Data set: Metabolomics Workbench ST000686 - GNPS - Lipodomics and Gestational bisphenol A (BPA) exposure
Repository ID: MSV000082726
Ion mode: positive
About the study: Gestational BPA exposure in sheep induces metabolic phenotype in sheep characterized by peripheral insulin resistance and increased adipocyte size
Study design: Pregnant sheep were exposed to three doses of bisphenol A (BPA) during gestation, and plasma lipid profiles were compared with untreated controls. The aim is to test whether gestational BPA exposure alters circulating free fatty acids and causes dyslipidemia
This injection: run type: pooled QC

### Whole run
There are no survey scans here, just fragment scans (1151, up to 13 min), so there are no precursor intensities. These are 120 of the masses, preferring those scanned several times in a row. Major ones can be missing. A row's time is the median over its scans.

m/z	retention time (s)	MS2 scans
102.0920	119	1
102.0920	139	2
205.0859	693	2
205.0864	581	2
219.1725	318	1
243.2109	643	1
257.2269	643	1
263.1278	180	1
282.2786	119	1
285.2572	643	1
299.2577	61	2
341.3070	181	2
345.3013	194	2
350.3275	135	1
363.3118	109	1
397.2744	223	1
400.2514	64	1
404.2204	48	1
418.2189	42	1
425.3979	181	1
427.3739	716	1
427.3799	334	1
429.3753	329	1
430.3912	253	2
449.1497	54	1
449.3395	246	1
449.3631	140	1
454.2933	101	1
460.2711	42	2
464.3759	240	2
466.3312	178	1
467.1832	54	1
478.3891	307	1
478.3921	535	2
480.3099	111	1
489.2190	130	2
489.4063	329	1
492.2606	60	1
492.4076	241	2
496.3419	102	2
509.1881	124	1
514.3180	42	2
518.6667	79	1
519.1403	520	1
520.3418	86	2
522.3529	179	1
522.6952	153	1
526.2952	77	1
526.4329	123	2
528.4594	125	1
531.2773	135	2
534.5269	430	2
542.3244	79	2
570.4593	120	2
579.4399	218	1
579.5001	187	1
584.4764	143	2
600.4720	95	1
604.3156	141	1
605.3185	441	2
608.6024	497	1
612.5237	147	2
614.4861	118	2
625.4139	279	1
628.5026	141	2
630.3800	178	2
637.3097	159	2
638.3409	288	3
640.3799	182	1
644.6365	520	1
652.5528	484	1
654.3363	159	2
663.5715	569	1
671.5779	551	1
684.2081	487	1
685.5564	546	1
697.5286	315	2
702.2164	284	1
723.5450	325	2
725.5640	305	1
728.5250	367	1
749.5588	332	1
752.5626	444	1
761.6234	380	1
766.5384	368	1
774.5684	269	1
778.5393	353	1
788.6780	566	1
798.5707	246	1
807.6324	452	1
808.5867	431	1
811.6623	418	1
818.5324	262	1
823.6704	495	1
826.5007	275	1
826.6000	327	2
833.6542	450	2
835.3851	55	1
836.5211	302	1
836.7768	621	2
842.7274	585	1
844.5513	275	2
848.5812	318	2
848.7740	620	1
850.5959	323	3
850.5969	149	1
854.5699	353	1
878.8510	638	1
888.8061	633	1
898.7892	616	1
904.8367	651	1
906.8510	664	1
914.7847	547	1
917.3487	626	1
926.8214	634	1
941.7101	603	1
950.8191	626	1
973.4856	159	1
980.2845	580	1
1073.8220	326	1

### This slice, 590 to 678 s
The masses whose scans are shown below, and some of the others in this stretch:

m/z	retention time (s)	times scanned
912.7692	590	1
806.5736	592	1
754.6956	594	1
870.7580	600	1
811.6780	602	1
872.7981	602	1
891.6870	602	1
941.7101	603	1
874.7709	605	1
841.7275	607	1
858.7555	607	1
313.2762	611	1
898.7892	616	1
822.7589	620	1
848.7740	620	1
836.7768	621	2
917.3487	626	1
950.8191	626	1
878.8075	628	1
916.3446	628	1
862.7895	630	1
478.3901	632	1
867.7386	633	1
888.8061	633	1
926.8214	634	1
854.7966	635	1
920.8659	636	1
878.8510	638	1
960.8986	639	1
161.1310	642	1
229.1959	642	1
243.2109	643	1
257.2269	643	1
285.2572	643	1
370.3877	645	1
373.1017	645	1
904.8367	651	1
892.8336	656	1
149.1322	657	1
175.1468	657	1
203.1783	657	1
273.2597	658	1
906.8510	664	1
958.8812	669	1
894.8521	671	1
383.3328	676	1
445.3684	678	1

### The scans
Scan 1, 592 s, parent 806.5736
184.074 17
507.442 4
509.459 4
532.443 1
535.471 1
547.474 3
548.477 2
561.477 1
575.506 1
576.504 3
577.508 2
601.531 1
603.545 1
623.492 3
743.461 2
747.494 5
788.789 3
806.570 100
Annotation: Fragments: 747.494 C43H72O8P+, 509.459 C32H61O4+, 184.074 C5H15NO4P+. Ion C46H81NO8P+, likely [M+H]+ of C46H80NO8P; structure open. (p = 0.84) Likely class: Glycerophospholipids.

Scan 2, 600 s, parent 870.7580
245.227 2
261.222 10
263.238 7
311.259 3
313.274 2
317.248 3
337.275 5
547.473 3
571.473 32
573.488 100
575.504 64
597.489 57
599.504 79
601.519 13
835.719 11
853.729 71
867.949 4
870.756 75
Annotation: Peaks explained: 853.729 C55H97O6+, 599.504 C39H67O4+, 573.488 C37H65O4+. [M+NH4]+ of TG 52:5, C55H96O6 (rule-based lipid annotation). Only the total of carbons and double bonds is known.

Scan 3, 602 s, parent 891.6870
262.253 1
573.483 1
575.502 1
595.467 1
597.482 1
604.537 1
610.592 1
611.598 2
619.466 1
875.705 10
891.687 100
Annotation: Elutes with scan 2, and together they fit one molecule, C55H96O6, as [M+NH4]+ there and [M+K]+ here. So this ion is probably C55H96KO6+.

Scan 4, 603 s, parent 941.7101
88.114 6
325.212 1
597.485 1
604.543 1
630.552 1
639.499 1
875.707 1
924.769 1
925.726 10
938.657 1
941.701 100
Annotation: Best ion formula, uncertain: C59H98KO6+. This ion alone may not settle the call.

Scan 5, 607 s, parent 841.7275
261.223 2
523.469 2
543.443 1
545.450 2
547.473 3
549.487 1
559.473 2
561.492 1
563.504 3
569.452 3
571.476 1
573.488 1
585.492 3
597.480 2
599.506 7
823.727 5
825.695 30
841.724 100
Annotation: Best ion formula, uncertain: C54H97O6+. This ion alone may not settle the call. (p = 0.65)

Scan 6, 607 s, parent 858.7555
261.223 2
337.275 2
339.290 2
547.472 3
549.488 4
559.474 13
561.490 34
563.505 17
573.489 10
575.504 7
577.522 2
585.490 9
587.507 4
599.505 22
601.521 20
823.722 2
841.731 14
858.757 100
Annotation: [M+NH4]+ of TG 51:4, C54H96O6 (rule-based lipid annotation). Sum composition; the individual chains are not resolved.

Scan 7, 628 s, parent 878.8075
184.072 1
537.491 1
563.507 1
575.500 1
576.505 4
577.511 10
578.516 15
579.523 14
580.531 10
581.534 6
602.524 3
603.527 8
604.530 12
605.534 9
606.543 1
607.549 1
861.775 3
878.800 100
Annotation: Precursor loses NH3 to 861.775. Best ion formula, uncertain: C55H106NO6+. The selected precursor is its M+2 isotope peak. (p = 0.74)

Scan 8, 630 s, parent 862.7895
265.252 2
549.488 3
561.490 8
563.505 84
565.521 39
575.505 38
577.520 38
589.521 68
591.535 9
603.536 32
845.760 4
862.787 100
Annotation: Peaks explained: 589.521 C38H69O4+, 563.505 C36H67O4+. [M+NH4]+ of TG 51:2, C54H100O6 (rule-based lipid annotation). Sum composition; the individual chains are not resolved.

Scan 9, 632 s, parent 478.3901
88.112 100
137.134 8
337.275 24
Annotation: Best ion formula, uncertain: C29H52NO4+. (p = 0.78) Likely class: Steroids and steroid derivatives.

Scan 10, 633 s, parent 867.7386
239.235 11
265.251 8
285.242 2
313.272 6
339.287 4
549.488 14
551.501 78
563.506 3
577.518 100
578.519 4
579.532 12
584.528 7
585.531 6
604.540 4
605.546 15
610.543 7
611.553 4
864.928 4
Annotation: Appears at about the same time as scan 8, and the two masses fit one molecule, C54H100O6, as [M+NH4]+ there and [M+Na]+ here. That would make the ion C54H100NaO6+.

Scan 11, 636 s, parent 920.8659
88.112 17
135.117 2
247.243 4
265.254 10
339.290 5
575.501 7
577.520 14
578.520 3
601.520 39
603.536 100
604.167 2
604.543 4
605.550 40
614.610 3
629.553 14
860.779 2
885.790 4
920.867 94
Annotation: Best ion formula, uncertain: C58H114NO6+.

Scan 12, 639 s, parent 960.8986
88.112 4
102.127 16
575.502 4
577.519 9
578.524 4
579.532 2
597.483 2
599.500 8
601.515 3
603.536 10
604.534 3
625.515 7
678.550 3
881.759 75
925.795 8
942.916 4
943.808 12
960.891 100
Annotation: Best ion formula, uncertain: C61H118NO6+. This scan alone may not settle the call.

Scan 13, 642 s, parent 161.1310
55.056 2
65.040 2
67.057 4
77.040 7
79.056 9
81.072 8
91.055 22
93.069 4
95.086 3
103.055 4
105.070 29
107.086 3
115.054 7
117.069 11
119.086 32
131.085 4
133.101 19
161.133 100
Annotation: By mass alone: 133.101 C10H13+, 119.086 C9H11+, 117.069 C9H9+, 105.070 C8H9+, 103.055 C8H7+. No confident formula. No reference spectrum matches.

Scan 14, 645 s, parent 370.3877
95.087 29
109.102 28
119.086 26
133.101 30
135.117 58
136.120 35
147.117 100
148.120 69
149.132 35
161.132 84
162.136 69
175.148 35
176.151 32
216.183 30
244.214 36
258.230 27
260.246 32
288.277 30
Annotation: By mass alone: 161.132 C12H17+, 149.132 C11H17+, 147.117 C11H15+, 135.117 C10H15+, 133.101 C10H13+. No confident formula. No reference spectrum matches.

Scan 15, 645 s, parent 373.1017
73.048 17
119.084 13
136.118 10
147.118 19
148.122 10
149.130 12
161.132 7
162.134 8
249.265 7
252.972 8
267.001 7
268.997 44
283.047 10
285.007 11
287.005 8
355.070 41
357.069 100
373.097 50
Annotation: By mass alone: 161.132 C12H17+. No confident formula. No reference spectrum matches.

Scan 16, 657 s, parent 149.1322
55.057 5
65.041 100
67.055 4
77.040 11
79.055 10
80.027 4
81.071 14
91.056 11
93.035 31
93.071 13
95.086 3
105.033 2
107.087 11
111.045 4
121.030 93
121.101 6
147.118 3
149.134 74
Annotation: Best ion formula, uncertain: C11H17+. This scan alone may not settle the call.

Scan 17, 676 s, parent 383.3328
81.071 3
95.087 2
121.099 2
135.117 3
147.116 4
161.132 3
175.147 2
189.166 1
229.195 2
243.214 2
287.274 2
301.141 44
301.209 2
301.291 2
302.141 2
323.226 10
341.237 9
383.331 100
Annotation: By mass alone: 161.132 C12H17+, 147.116 C11H15+, 135.117 C10H15+, 81.071 C6H9+. No confident formula. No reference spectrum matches.

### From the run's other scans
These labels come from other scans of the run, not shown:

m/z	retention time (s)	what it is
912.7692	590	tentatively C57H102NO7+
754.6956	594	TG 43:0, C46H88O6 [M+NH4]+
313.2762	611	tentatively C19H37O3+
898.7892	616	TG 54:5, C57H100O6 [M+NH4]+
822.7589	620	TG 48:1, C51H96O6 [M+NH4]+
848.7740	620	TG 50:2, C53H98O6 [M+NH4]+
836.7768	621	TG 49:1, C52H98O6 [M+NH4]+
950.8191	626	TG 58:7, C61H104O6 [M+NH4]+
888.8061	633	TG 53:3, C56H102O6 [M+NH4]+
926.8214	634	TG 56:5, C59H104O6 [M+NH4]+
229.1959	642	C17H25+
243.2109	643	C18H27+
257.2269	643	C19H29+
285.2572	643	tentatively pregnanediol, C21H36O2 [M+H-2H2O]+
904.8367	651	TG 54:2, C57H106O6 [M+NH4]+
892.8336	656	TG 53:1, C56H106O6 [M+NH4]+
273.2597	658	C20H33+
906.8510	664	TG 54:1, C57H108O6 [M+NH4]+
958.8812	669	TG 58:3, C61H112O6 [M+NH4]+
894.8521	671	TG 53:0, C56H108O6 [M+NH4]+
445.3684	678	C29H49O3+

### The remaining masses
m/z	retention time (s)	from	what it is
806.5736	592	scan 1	probably C46H80NO8P [M+H]+
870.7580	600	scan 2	TG 52:5, C55H96O6 [M+NH4]+
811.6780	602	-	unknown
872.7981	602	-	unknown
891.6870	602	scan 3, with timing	probably [M+K]+ of the molecule that gives 870.7580 (TG 52:5)
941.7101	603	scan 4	tentatively C59H98KO6+
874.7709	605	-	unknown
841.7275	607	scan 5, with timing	probably [M+H]+ of the molecule that gives 858.7555 (TG 51:4)
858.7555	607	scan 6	TG 51:4, C54H96O6 [M+NH4]+
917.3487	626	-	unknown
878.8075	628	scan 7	perhaps an isotope peak of C55H106NO6+
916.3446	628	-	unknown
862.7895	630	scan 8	TG 51:2, C54H100O6 [M+NH4]+
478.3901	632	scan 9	tentatively C29H52NO4+
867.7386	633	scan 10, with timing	probably [M+Na]+ of the molecule that gives 862.7895 (TG 51:2)
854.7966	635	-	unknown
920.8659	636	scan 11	tentatively C58H114NO6+
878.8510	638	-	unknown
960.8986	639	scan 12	tentatively C61H118NO6+
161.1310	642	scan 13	unknown
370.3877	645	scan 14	unknown
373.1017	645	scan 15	unknown
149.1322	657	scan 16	tentatively C11H17+
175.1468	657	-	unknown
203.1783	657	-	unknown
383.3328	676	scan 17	unknown

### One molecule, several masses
- At 600 s, 2 masses probably come from one molecule, TG 52:5 (C55H96O6): 870.7580 [M+NH4]+ and 891.6870 [M+K]+.
- At 607 s, 2 masses probably come from one molecule, TG 51:4 (C54H96O6): 858.7555 [M+NH4]+ and 841.7275 [M+H]+.
- At 630 s, 2 masses probably come from one molecule, TG 51:2 (C54H100O6): 862.7895 [M+NH4]+ and 867.7386 [M+Na]+.